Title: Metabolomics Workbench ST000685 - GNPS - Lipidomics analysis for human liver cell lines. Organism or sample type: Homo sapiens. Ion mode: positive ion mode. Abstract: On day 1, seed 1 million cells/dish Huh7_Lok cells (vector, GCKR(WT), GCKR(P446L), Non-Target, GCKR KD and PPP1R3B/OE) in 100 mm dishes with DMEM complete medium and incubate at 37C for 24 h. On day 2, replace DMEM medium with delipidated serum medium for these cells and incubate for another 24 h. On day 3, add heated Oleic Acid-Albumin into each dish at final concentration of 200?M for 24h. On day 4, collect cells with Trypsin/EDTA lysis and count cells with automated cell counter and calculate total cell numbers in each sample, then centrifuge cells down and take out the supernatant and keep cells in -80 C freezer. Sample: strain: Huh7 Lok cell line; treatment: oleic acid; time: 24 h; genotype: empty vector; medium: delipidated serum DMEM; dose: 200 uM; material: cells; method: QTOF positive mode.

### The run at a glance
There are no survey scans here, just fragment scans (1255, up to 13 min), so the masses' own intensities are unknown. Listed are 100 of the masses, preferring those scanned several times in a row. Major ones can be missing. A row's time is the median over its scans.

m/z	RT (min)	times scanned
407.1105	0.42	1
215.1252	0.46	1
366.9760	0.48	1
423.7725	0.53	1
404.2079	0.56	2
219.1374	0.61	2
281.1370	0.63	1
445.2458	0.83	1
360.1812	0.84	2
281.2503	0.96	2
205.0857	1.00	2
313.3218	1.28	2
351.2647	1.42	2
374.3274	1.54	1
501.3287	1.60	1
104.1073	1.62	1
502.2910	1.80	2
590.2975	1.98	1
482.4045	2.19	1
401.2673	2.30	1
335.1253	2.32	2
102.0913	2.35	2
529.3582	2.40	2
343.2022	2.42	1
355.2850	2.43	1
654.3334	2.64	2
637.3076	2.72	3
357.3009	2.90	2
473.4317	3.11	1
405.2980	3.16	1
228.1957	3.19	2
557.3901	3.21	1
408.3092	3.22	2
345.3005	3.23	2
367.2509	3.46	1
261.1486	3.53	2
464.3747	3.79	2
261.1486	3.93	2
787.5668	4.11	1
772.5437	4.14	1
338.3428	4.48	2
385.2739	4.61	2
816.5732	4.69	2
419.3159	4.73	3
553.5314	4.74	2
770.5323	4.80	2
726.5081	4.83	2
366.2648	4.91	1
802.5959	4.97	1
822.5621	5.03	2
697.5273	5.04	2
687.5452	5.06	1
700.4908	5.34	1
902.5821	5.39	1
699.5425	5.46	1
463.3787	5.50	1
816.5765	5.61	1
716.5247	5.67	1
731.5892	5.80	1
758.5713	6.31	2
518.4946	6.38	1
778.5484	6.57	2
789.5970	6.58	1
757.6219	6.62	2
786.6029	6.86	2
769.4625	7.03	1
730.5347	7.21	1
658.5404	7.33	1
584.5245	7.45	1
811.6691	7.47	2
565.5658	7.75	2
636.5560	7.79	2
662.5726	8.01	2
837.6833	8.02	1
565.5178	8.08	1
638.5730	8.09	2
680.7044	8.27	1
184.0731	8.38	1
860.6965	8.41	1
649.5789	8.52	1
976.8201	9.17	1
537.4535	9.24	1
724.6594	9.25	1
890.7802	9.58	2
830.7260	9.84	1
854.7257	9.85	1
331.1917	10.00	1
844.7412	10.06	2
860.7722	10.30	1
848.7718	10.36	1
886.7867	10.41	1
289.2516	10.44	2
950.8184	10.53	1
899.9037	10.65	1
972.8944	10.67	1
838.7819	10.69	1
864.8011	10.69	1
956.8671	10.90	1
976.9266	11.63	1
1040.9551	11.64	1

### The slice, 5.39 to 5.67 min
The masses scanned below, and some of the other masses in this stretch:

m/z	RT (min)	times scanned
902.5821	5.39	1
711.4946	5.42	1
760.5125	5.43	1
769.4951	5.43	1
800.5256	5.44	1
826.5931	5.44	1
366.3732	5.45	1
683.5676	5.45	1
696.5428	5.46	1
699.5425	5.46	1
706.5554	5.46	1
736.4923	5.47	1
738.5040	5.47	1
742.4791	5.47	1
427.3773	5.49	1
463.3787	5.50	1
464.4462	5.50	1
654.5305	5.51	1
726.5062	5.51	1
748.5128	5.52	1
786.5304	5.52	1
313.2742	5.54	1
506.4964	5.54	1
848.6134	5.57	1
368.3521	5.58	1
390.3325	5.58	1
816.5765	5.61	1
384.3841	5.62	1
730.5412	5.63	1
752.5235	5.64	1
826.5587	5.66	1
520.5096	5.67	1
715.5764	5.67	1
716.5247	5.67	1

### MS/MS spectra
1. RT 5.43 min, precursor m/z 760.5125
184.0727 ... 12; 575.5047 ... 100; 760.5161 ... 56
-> Fragments are those of a phosphatidylserine. Mass fits PS 34:2, C40H74NO10P, as [M+H]+.
Peaks:
- 575.5047 = C37H67O4+
- 760.5161 = C40H75NO10P+ precursor

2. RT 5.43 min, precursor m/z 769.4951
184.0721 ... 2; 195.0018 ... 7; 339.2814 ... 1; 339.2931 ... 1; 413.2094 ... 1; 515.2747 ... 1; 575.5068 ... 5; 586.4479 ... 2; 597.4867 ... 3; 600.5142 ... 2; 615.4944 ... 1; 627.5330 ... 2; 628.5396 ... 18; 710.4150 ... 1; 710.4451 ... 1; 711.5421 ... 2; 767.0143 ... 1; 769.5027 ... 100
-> Tentative composition C40H75NaO10P+.
Peaks:
- 195.0018 = C3H9NaO6P+
- 627.5330 = C39H72NaO4+
- 769.5027 = C40H75NaO10P+ precursor

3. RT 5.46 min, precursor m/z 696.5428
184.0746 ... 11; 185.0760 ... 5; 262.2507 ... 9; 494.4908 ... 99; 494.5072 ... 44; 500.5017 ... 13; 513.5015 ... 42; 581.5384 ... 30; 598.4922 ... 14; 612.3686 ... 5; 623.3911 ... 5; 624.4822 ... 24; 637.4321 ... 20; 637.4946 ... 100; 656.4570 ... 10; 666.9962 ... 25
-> Candidate ion formulas, none certain: C40H74NO8+, score 0.43. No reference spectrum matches.

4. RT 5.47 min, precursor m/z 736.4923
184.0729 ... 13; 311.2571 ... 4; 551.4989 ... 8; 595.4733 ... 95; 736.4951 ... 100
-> Ion formula C41H71NO8P+; adduct and structure open. (p = 0.99). Likely class: Glycerophospholipids.
Peaks:
- 184.0729 = C5H15NO4P+
- 311.2571 = C19H35O3+
- 551.4989 = C35H67O4+
- 595.4733 = C39H63O4+
- 736.4951 = C41H71NO8P+ precursor

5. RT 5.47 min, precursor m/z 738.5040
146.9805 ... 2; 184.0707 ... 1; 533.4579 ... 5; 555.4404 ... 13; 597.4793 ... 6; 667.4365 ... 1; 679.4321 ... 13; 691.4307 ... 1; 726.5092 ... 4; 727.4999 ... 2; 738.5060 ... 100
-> Ion formula C39H74NNaO8P+; adduct and structure open. (p = 0.91). Likely class: Glycerophospholipids.
Peaks:
- 146.9805 = C2H5NaO4P+
- 679.4321 = C36H65NaO8P+
- 738.5060 = C39H74NNaO8P+ precursor

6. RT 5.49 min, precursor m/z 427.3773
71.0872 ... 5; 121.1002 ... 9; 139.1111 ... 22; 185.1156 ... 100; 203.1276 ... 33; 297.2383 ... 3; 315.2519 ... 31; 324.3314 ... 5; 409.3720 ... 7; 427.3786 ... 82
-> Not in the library, but it fragments like Di(2-ethylhexyl) adipate (CCCCC(CC)COC(=O)CCCCC(=O)OCC(CC)CCCC) offset by +56.0626 = +C4H8. Likely C26H50O4, observed as [M+H]+. The formula is firmer than the structure.
Peaks:
- 185.1156 = C10H17O3+
- 203.1276 = C10H19O4+
- 315.2519 = C18H35O4+
- 427.3786 = C26H51O4+ precursor

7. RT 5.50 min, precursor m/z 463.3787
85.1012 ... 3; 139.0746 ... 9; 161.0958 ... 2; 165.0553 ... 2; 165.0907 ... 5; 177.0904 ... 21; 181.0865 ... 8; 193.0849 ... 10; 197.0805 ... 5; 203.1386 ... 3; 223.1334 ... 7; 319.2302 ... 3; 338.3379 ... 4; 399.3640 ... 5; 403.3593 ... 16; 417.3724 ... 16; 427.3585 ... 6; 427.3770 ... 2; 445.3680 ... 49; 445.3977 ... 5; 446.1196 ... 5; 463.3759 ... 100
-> Ion C29H51O4+, likely [M+H]+ of C29H50O4; structure open. (p = 0.84).
Peaks:
- 85.1012 = C6H13+
- 139.0746 = C8H11O2+
- 161.0958 = C11H13O+
- 165.0553 = C9H9O3+
- 165.0907 = C10H13O2+
- 177.0904 = C11H13O2+
- 181.0865 = C10H13O3+
- 193.0849 = C11H13O3+
- 197.0805 = C10H13O4+
- 223.1334 = C13H19O3+
- 399.3640 = C28H47O+
- 403.3593 = C27H47O2+
- 417.3724 = C28H49O2+
- 427.3585 = C29H47O2+
- 445.3680 = C29H49O3+
- 463.3759 = C29H51O4+ precursor
Ranked candidates for C29H50O4 [M+H]+:
- 0.12 CC1=C(C)C(=O)C2(CCC(C)(O)CCCC(C)CCCC(C)CCCC(C)C)OC2(C)C1=O
- 0.11 Alpha-Tocospiro A, CC(=O)C1(O)C(C)=C(C)C(=O)C12CCC(C)(CCCC(C)CCCC(C)CCCC(C)C)O2
- 0.11 CC1=C(CCC(C)(O)CCCC(C)CCCC(C)CCCC(C)C)C(=O)C2(C)OC2(C)C1=O
- 0.05 CC(=O)C12OC(C)(CCCC(C)CCCC(C)CCCC(C)C)CCC1(O)C(=O)C(C)=C2C
- 0.03 CC1=C2CCC(C)(CCCC(C)CCCC(C)CCCC(C)C)OC23OC3(C)C(C)(O)C1=O
- 0.58 not listed

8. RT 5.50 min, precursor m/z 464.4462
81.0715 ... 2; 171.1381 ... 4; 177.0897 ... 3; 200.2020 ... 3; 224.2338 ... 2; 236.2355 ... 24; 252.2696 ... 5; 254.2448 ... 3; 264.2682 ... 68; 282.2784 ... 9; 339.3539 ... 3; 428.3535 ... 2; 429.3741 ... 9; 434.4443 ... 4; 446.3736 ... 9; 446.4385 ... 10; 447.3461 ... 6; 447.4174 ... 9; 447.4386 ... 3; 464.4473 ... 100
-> Cer 30:1;O2, C30H59NO3, [M+H-H2O]+; ceramide by its class-specific fragments.
Peaks:
- 171.1381 = C10H19O2+
- 200.2020 = C12H26NO+
- 236.2355 = C16H30N+
- 252.2696 = C17H34N+
- 264.2682 = C18H34N+
- 282.2784 = C18H36NO+
- 447.4174 = C30H55O2+
- 464.4473 = C30H58NO2+ precursor

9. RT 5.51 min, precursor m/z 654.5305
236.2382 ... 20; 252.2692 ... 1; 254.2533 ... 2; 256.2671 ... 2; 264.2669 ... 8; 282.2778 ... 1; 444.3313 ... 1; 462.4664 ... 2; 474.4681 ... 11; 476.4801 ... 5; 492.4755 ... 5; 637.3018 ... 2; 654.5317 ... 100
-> A weak lead: HexCer 32:1;O2, C38H73NO8, [M+H-H2O]+. (p = 0.65).
Peaks:
- 236.2382 = C16H30N+
- 252.2692 = C17H34N+
- 264.2669 = C18H34N+
- 282.2778 = C18H36NO+
- 462.4664 = C31H60NO+
- 474.4681 = C32H60NO+
- 476.4801 = C32H62NO+
- 492.4755 = C32H62NO2+
- 654.5317 = C38H72NO7+ precursor

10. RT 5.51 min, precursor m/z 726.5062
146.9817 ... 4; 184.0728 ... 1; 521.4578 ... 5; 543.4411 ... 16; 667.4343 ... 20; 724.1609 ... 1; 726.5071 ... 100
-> Ion formula C38H74NNaO8P+; adduct and structure open. (p = 0.98). Likely class: Glycerophospholipids.
Peaks:
- 146.9817 = C2H5NaO4P+
- 521.4578 = C33H61O4+
- 667.4343 = C35H65NaO8P+
- 726.5071 = C38H74NNaO8P+ precursor

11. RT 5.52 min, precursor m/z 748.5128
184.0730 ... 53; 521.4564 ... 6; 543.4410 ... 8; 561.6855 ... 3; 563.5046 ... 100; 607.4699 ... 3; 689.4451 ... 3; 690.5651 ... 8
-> phosphatidylserine; PS 33:1; C39H74NO10P; [M+H]+.
Peaks:
- 521.4564 = C33H61O4+
- 563.5046 = C36H67O4+

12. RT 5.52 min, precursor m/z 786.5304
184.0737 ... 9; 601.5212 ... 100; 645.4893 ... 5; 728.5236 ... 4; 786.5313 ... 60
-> phosphatidylserine; PS 36:3; C42H76NO10P; [M+H]+. Only the total of carbons and double bonds is known.
Peaks:
- 601.5212 = C39H69O4+
- 786.5313 = C42H77NO10P+ precursor

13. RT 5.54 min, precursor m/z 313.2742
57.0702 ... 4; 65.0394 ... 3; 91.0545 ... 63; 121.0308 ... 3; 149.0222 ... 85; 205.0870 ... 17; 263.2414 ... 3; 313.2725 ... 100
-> Ion formula C19H37O3+; adduct and structure open.

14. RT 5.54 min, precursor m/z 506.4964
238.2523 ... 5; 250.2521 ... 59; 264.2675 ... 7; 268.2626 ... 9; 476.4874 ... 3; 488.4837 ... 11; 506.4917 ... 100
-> Ion formula C33H64NO2+; adduct and structure open. (p = 1.00). Likely class: Sphingolipids.
Peaks:
- 238.2523 = C16H32N+
- 250.2521 = C17H32N+
- 264.2675 = C18H34N+
- 268.2626 = C17H34NO+
- 488.4837 = C33H62NO+
- 506.4917 = C33H64NO2+ precursor

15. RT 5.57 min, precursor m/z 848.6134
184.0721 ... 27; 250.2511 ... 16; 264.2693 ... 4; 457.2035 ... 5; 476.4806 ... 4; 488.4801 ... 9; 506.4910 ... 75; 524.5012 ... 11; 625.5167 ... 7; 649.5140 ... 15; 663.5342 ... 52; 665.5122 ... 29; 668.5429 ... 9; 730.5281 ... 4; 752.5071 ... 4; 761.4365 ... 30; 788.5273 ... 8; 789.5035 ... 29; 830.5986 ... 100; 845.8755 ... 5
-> Ion C45H86NO13+, likely [M+H]+ of C45H85NO13; structure open. (p = 0.96). Likely class: Sphingolipids.
Peaks:
- 250.2511 = C17H32N+
- 476.4806 = C32H62NO+
- 488.4801 = C33H62NO+
- 506.4910 = C33H64NO2+
- 524.5012 = C33H66NO3+
- 668.5429 = C39H74NO7+
- 830.5986 = C45H84NO12+

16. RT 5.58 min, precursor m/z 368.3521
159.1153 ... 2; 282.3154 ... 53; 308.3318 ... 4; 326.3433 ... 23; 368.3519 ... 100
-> Ion formula C23H46NO2+; adduct and structure open. (p = 0.98).
Peaks:
- 282.3154 = C19H40N+
- 308.3318 = C21H42N+
- 326.3433 = C21H44NO+
- 368.3519 = C23H46NO2+ precursor

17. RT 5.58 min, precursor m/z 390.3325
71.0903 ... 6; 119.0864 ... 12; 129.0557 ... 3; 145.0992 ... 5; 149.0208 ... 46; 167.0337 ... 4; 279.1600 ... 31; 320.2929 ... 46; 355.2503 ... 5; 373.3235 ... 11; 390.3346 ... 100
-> Ion formula C23H45NNaO2+; adduct and structure open. This ion alone may not settle the call.

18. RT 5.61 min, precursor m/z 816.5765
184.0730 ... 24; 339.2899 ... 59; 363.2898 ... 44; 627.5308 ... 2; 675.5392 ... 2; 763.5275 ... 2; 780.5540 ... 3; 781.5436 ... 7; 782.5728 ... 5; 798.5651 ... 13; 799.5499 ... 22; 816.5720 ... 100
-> Ion formula C44H83NO10P+; adduct and structure open. (p = 0.98). Likely class: Glycerophospholipids.
Peaks:
- 184.0730 = C5H15NO4P+
- 339.2899 = C21H39O3+
- 363.2898 = C23H39O3+
- 627.5308 = C41H71O4+
- 780.5540 = C44H79NO8P+
- 798.5651 = C44H81NO9P+
- 799.5499 = C44H80O10P+
- 816.5720 = C44H83NO10P+ precursor

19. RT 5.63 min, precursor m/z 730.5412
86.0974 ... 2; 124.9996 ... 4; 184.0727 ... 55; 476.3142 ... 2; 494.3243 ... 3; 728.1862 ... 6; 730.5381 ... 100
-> Lipid: PC 32:2 (C40H76NO8P, [M+H]+). Sum composition; the individual chains are not resolved.
Peaks:
- 124.9996 = C2H6O4P+
- 184.0727 = C5H15NO4P+
- 494.3243 = C24H49NO7P+
- 730.5381 = C40H77NO8P+ precursor

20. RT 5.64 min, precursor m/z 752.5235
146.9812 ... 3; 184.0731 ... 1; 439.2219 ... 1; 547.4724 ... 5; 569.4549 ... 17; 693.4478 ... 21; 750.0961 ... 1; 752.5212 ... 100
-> Elutes with scan 19, and together they fit one molecule, C40H76NO8P, as [M+H]+ there and [M+Na]+ here. So this ion is probably C40H76NNaO8P+.
Peaks:
- 146.9812 = C2H5NaO4P+
- 693.4478 = C37H67NaO8P+
- 752.5212 = C40H76NNaO8P+ precursor

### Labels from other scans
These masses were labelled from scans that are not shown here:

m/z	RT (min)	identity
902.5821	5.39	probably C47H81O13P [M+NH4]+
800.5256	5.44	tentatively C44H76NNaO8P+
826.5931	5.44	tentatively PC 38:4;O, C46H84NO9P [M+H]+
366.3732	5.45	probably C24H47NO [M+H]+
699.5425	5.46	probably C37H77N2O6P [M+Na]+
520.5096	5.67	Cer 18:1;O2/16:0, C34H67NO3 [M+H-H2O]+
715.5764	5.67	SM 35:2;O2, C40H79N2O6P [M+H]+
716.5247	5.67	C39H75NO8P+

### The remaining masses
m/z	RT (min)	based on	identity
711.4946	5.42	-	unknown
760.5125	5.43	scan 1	PS 34:2, C40H74NO10P [M+H]+
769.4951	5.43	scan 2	tentatively C40H75NaO10P+
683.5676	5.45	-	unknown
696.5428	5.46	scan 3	unknown
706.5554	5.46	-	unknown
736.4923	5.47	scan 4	C41H71NO8P+
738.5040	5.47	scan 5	C39H74NNaO8P+
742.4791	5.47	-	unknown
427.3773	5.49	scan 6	probably C26H50O4 [M+H]+
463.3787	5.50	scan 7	probably C29H50O4 [M+H]+
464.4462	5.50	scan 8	Cer 30:1;O2, C30H59NO3 [M+H-H2O]+
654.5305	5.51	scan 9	tentatively HexCer 32:1;O2, C38H73NO8 [M+H-H2O]+
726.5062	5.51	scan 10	C38H74NNaO8P+
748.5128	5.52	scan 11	PS 33:1, C39H74NO10P [M+H]+
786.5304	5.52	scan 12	PS 36:3, C42H76NO10P [M+H]+
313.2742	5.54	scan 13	probably C19H37O3+
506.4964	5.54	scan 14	C33H64NO2+
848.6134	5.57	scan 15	probably C45H85NO13 [M+H]+
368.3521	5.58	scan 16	C23H46NO2+
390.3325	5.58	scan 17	probably C23H45NNaO2+
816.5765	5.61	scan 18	C44H83NO10P+
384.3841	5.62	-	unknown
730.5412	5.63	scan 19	PC 32:2, C40H76NO8P [M+H]+
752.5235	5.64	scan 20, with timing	probably [M+Na]+ of the molecule that gives 730.5412 (PC 32:2)
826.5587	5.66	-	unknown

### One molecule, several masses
- At 5.63 min, 2 masses probably come from one molecule, PC 32:2 (C40H76NO8P): 730.5412 [M+H]+ and 752.5235 [M+Na]+.